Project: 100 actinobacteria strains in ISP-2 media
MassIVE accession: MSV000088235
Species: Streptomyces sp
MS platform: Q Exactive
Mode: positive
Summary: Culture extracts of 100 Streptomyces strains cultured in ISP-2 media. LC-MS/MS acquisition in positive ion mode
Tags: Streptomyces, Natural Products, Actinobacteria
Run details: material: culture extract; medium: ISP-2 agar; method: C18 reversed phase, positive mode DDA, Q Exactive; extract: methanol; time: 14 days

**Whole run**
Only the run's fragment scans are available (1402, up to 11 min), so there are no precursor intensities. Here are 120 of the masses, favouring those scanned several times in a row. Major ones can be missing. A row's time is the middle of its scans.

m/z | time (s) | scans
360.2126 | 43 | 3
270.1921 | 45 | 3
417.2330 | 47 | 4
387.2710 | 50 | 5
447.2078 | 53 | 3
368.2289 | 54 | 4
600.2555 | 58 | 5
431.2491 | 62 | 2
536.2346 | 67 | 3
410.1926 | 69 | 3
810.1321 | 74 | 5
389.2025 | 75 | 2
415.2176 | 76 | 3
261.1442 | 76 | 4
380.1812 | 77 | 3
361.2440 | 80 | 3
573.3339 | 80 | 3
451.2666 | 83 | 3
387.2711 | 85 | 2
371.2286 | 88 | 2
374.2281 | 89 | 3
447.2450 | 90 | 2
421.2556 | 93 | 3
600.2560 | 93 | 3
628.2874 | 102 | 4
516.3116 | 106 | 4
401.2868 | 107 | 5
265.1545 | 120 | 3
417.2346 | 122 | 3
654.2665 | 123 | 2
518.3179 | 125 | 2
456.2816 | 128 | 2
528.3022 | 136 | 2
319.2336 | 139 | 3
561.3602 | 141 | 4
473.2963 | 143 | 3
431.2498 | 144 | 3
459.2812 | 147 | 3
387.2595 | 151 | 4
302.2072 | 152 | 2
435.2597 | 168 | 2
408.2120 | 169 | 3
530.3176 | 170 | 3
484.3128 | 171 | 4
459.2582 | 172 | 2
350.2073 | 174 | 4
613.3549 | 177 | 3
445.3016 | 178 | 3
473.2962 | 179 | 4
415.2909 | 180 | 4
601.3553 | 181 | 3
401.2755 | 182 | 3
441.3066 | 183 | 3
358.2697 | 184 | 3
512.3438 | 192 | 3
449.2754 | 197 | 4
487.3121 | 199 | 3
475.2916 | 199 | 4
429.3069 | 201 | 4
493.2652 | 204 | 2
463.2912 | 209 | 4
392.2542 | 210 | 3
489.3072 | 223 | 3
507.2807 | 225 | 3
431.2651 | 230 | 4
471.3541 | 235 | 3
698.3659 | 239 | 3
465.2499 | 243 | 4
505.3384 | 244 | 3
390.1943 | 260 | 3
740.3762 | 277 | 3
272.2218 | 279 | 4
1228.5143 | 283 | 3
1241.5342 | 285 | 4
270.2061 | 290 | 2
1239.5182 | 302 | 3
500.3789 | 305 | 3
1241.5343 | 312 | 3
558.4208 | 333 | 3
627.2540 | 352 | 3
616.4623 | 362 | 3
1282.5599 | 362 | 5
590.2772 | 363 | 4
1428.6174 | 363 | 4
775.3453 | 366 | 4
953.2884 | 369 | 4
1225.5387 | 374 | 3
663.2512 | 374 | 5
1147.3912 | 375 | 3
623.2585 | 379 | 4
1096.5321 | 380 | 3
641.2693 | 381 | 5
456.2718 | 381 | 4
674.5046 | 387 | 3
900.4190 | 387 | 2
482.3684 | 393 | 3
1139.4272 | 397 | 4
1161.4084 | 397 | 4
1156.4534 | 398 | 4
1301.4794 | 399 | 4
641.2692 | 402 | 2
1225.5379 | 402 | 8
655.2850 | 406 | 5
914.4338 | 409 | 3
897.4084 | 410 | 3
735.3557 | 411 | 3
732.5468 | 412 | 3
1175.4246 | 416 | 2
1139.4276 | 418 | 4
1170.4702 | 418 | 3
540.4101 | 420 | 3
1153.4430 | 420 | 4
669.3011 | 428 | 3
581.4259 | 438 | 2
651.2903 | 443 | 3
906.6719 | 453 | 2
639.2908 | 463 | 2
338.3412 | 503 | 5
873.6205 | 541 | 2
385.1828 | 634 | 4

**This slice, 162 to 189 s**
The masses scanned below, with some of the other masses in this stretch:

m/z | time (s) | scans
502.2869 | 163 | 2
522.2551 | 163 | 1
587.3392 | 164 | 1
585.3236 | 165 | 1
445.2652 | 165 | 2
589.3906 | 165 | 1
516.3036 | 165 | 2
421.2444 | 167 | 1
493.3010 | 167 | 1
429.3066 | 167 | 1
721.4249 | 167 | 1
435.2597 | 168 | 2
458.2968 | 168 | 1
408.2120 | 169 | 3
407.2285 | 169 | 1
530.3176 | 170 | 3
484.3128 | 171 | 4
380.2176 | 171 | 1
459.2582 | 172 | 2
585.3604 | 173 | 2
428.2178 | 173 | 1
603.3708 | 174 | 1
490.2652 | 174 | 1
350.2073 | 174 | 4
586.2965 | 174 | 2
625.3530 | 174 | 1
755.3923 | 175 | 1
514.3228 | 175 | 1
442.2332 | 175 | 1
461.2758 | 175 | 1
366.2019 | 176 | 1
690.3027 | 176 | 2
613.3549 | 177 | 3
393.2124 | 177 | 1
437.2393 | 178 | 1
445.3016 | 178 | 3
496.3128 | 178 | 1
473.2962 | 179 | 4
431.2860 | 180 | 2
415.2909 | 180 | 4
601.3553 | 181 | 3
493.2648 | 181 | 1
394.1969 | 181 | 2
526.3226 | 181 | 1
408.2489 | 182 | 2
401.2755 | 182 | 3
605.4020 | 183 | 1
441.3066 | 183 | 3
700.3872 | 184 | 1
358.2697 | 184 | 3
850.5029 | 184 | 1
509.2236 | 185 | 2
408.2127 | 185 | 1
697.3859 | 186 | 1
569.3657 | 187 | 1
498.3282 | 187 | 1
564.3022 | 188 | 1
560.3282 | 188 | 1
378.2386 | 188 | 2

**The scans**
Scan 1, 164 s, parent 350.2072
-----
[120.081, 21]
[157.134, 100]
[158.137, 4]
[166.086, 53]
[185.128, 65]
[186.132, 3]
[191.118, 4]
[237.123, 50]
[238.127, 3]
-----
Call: Tentatively Ala-Leu-Phe, CC(C)CC(NC(=O)C(C)N)C(=O)NC(Cc1ccccc1)C(=O)O or a related isomer (C18H27N3O4, [M+H]+). Class: Polypeptides.

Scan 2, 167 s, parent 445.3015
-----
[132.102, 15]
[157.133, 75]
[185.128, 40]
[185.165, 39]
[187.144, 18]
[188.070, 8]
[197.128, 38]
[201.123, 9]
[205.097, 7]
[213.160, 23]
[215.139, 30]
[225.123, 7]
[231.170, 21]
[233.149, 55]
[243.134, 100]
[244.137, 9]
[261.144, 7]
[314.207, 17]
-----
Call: Likely formula C21H40N4O6 ([M+H]+, ion C21H41N4O6+).

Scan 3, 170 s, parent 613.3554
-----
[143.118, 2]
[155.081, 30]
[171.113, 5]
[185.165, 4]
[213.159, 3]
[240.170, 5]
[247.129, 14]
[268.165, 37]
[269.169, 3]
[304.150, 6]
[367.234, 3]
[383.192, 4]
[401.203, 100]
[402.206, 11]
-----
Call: Likely formula C28H48N6O9 ([M+H]+, ion C28H49N6O9+). This scan alone may not settle the call.

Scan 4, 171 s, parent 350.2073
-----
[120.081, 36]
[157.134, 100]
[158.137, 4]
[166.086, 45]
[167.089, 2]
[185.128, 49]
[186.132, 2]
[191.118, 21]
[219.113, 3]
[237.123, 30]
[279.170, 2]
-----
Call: Assigned ions: 237.123 C12H17N2O3+, 191.118 C11H15N2O+, 185.128 C9H17N2O2+, 166.086 C9H12NO2+, 157.134 C8H17N2O+, 120.081 C8H10N+. Tentatively Ala-Leu-Phe, CC(C)CC(NC(=O)C(C)N)C(=O)NC(Cc1ccccc1)C(=O)O or a related isomer (C18H27N3O4, [M+H]+).

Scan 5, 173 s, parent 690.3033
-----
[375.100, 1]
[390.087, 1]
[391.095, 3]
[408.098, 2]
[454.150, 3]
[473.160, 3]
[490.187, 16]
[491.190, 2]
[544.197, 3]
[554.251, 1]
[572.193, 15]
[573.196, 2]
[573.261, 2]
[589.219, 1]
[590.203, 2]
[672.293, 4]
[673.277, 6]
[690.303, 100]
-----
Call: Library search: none. Tentative formulas, best first: C37H44N3O10+ 0.41. Losses from the precursor: NH3 to 673.277, H2O to 672.293.

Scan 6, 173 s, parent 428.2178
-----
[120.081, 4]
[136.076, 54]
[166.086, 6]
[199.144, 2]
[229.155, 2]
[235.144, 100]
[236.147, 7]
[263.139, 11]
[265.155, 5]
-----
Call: Tentatively Tyr-Val-Phe, CC(C)C(NC(=O)C(N)Cc1ccc(O)cc1)C(=O)NC(Cc1ccccc1)C(=O)O or a related isomer (C23H29N3O5, [M+H]+).

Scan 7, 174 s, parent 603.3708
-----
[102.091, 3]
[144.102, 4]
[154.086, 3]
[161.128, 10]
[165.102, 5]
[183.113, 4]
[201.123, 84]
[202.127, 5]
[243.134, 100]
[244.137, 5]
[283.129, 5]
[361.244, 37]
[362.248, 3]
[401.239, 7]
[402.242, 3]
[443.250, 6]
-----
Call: [M+H]+ of C27H50N6O9; probably CC(=O)NCCCCCN(O)C(=O)CCC(=O)NCCCCCN(O)C(=O)CCC(=O)NCCCCCN(O)C(C)=O or a near isomer. Class: Fatty Acyls.
Structure candidates for C27H50N6O9 [M+H]+, most likely first: CC(=O)NCCCCCN(O)C(=O)CCC(=O)NCCCCCN(O)C(=O)CCC(=O)NCCCCCN(O)C(C)=O, p=0.19; none of these, p=0.81

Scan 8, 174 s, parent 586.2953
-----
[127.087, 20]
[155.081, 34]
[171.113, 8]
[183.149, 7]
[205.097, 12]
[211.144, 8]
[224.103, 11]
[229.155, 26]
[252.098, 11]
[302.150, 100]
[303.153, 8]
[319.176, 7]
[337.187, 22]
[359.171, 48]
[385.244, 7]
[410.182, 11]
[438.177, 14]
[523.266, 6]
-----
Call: Assigned ions: 359.171 C18H23N4O4+, 302.150 C16H20N3O3+. Tentative composition C28H40N7O7+.

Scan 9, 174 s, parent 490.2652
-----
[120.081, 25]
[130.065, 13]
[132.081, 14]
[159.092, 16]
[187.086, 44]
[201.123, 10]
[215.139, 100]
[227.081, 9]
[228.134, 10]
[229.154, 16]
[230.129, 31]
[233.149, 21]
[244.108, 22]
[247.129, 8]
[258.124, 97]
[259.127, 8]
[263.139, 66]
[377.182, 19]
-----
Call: Tentative composition C24H36N5O6+. Class: Polypeptides.

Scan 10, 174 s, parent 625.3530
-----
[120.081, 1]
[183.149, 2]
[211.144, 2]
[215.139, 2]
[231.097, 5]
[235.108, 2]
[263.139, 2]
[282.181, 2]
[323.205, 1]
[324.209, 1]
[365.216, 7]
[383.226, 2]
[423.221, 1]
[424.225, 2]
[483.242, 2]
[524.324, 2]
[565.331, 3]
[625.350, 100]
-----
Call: Comes out with scan 7, and together they fit one molecule, C27H50N6O9, as [M+H]+ there and [M+Na]+ here. Tentatively CC(=O)NCCCCCN(O)C(=O)CCC(=O)NCCCCCN(O)C(=O)CCC(=O)NCCCCCN(O)C(C)=O or a related isomer (C27H50N6O9, [M+Na]+).
Structure candidates for C27H50N6O9 [M+Na]+, most likely first: CC(=O)NCCCCCN(O)C(=O)CCC(=O)NCCCCCN(O)C(=O)CCC(=O)NCCCCCN(O)C(C)=O, p=0.43; none of these, p=0.57

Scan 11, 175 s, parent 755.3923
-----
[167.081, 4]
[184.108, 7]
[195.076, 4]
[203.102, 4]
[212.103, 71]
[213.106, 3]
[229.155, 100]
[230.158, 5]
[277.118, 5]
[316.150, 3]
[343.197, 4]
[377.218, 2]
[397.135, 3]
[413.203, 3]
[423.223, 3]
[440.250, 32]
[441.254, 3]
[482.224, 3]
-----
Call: Likely formula C33H54N8O12 ([M+H]+, ion C33H55N8O12+).

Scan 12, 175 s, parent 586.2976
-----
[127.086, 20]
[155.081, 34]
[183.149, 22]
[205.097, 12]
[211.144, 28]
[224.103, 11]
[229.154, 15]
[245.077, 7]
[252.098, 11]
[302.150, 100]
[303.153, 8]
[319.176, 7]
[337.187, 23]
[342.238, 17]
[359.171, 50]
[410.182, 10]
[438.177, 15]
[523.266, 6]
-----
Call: Tentative composition C28H40N7O7+.

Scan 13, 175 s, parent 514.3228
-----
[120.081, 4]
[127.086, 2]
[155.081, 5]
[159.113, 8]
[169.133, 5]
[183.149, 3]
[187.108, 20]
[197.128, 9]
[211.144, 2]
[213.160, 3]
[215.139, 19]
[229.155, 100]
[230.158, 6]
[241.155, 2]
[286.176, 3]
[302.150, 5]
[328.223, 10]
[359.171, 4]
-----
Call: The ion is C24H44N5O7+. Another ion of the same compound would help confirm this.

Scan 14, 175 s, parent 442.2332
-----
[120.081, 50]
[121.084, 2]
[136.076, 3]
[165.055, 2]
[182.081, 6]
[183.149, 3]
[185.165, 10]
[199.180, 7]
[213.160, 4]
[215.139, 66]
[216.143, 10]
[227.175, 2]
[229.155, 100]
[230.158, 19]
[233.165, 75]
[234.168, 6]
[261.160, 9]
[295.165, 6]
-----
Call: Tentative composition C24H32N3O5+.

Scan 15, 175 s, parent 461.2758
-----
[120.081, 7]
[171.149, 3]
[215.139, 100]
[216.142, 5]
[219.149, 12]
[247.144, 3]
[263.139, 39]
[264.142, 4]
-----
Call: Tentative composition C24H37N4O5+.

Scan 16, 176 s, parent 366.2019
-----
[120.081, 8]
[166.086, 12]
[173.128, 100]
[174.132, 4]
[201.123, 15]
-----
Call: Tentatively Thr-Val-Phe, CC(C)C(NC(=O)C(N)C(C)O)C(=O)NC(Cc1ccccc1)C(=O)O or a related isomer (C18H27N3O5, [M+H]+).
Structure candidates for C18H27N3O5 [M+H]+, most likely first: Thr-Val-Phe, CC(C)C(NC(=O)C(N)C(C)O)C(=O)NC(Cc1ccccc1)C(=O)O, p=0.32; none of these, p=0.68

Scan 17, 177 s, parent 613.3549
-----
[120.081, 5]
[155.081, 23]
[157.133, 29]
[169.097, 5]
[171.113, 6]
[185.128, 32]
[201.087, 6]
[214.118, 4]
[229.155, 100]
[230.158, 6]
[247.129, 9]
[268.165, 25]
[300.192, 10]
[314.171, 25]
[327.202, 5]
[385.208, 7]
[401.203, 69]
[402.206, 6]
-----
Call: Likely formula C28H48N6O9 ([M+H]+, ion C28H49N6O9+). This scan alone may not settle the call.

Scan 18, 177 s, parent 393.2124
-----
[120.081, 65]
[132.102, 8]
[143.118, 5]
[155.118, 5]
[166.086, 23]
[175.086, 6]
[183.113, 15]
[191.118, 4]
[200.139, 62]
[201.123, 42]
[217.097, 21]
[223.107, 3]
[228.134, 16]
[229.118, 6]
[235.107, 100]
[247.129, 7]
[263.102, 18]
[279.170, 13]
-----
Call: Tentatively Leu-Asn-Phe, CC(C)CC(N)C(=O)NC(CC(N)=O)C(=O)NC(Cc1ccccc1)C(=O)O or a related isomer (C19H28N4O5, [M+H]+).

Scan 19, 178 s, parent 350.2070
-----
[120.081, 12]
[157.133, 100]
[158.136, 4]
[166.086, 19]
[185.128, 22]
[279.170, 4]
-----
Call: Tentatively Ala-Leu-Phe, CC(C)CC(NC(=O)C(C)N)C(=O)NC(Cc1ccccc1)C(=O)O or a related isomer (C18H27N3O4, [M+H]+). Class: Polypeptides.

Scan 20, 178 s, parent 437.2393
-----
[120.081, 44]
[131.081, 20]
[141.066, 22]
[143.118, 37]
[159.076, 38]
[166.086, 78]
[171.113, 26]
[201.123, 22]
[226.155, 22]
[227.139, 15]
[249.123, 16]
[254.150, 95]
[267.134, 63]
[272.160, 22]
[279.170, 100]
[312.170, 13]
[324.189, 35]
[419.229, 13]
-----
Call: Likely formula C21H32N4O6 ([M+H]+, ion C21H33N4O6+).

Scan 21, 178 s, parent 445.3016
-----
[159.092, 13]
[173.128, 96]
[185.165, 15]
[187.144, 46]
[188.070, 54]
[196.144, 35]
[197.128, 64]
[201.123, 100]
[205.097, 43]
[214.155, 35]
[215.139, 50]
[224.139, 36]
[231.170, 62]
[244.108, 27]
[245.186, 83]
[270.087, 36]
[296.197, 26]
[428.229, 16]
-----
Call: Assigned product ions: 245.186 C12H25N2O3+, 201.123 C9H17N2O3+, 173.128 C8H17N2O2+. Tentative composition C21H41N4O6+.

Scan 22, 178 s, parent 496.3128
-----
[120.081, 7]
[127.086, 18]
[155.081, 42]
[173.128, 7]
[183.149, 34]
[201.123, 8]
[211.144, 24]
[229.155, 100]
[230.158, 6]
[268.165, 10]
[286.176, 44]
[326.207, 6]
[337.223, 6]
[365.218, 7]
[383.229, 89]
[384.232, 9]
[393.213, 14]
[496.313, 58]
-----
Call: Fragment formulas: 383.229 C18H31N4O5+, 286.176 C13H24N3O4+, 229.155 C11H21N2O3+, 211.144 C11H19N2O2+, 183.149 C10H19N2O+, 155.081 C7H11N2O2+. Likely formula C24H41N5O6 ([M+H]+, ion C24H42N5O6+).
Structure candidates for C24H41N5O6 [M+H]+, most likely first: CCC(C)C(NC(=O)C1CCCN1C(=O)CNC(=O)C(CC(C)C)NC(=O)C1CCCN1)C(=O)O (in silico), p=0.04; CC(C)CC(N)C(=O)N1CCCC1C(=O)NCC(=O)N1CCCC1C(=O)NC(CC(C)C)C(=O)O (in silico), p=0.03; CCC(C)C(N)C(=O)N1CCCC1C(=O)NCC(=O)N1CCCC1C(=O)NC(C(=O)O)C(C)CC (in silico), p=0.03; none of these, p=0.90

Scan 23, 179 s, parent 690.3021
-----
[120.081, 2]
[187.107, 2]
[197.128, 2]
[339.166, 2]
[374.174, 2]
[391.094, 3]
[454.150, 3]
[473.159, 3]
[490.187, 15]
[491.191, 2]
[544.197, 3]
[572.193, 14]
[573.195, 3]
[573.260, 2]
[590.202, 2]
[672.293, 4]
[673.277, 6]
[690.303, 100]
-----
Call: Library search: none. Tentative formulas, best first: C37H44N3O10+ 0.48. Losses from the precursor: NH3 to 673.277, H2O to 672.293. Small ions: 120.081 C8H10N+.

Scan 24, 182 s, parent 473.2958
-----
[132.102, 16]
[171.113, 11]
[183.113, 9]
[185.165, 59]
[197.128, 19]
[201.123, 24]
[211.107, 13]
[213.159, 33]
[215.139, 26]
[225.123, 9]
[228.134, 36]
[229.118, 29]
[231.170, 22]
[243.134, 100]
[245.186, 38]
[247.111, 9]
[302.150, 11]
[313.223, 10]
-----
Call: Peaks explained: 243.134 C11H19N2O4+, 185.165 C10H21N2O+. Likely formula C22H40N4O7 ([M+H]+, ion C22H41N4O7+).

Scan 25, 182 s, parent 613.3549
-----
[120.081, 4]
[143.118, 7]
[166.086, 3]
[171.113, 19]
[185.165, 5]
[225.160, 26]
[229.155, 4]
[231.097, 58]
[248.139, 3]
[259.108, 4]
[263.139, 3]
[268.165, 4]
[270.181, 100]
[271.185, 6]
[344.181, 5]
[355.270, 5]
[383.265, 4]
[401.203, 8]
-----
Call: Fragments: 270.181 C13H24N3O3+, 231.097 C9H15N2O5+, 225.160 C12H21N2O2+. Likely formula C28H48N6O9 ([M+H]+, ion C28H49N6O9+).

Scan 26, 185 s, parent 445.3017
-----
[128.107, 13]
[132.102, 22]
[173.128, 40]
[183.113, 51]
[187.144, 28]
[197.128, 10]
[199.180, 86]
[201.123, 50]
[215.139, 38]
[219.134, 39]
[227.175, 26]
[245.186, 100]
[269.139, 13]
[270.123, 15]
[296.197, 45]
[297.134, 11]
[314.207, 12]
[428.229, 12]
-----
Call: Likely formula C21H40N4O6 ([M+H]+, ion C21H41N4O6+).

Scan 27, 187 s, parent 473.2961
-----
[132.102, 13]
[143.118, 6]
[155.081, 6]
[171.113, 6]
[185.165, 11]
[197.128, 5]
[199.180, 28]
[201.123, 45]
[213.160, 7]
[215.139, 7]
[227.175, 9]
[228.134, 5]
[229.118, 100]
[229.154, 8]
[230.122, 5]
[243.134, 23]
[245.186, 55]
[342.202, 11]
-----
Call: Fragments: 245.186 C12H25N2O3+, 229.118 C10H17N2O4+. Likely formula C22H40N4O7 ([M+H]+, ion C22H41N4O7+).

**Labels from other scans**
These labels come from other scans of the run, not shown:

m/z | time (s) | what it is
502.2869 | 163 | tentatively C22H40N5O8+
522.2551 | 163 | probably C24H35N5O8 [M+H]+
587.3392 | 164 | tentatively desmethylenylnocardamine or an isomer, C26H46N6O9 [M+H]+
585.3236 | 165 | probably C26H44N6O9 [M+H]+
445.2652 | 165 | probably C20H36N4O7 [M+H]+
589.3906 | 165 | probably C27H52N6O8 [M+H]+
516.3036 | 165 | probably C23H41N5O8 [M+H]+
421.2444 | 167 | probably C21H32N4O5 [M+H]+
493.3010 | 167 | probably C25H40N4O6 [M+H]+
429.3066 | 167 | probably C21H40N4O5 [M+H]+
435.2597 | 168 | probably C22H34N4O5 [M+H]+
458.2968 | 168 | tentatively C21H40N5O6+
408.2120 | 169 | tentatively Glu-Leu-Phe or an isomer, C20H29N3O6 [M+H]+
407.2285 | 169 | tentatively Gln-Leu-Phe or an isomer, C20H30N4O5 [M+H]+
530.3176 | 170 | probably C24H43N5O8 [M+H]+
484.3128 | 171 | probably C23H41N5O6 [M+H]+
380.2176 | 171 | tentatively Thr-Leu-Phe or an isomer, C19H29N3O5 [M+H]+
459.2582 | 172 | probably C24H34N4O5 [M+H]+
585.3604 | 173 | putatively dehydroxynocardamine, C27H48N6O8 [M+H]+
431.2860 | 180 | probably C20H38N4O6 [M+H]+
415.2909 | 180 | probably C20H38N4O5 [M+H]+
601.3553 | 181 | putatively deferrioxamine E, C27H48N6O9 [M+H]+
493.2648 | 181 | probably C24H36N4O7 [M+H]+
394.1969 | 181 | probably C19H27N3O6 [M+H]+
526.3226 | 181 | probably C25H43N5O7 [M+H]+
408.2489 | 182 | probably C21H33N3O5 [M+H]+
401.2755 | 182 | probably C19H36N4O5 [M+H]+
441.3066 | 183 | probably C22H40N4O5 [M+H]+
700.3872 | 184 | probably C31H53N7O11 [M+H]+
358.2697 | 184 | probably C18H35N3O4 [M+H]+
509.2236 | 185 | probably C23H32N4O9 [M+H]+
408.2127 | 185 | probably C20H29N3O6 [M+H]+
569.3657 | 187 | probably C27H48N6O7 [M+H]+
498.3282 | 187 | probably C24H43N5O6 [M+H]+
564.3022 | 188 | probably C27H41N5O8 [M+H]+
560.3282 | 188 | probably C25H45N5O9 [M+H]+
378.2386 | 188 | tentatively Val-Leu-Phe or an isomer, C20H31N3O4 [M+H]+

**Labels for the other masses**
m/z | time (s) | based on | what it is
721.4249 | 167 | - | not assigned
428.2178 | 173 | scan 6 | tentatively Tyr-Val-Phe or an isomer, C23H29N3O5 [M+H]+
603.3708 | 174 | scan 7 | likely CC(=O)NCCCCCN(O)C(=O)CCC(=O)NCCCCCN(O)C(=O)CCC(=O)NCCCCCN(O)C(C)=O or an isomer, C27H50N6O9 [M+H]+
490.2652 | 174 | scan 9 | tentatively C24H36N5O6+
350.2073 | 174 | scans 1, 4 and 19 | tentatively Ala-Leu-Phe or an isomer, C18H27N3O4 [M+H]+
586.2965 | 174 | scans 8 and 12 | tentatively C28H40N7O7+
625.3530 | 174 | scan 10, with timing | probably [M+Na]+ of the molecule that gives 603.3708 (C27H50N6O9)
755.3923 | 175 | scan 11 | probably C33H54N8O12 [M+H]+
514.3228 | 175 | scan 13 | probably C24H44N5O7+
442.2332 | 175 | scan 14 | tentatively C24H32N3O5+
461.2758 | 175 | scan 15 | tentatively C24H37N4O5+
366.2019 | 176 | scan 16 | tentatively Thr-Val-Phe or an isomer, C18H27N3O5 [M+H]+
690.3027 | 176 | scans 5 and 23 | not assigned
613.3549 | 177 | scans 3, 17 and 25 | probably C28H48N6O9 [M+H]+
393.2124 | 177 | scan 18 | tentatively Leu-Asn-Phe or an isomer, C19H28N4O5 [M+H]+
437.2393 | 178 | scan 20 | probably C21H32N4O6 [M+H]+
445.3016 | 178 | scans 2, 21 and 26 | probably C21H40N4O6 [M+H]+
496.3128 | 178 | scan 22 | probably C24H41N5O6 [M+H]+
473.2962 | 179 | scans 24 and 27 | probably C22H40N4O7 [M+H]+
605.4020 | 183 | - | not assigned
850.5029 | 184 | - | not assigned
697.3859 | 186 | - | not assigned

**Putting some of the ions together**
- At 174 s, 2 masses probably come from one molecule, likely CC(=O)NCCCCCN(O)C(=O)CCC(=O)NCCCCCN(O)C(=O)CCC(=O)NCCCCCN(O)C(C)=O or an isomer (C27H50N6O9): 603.3708 [M+H]+ and 625.3530 [M+Na]+.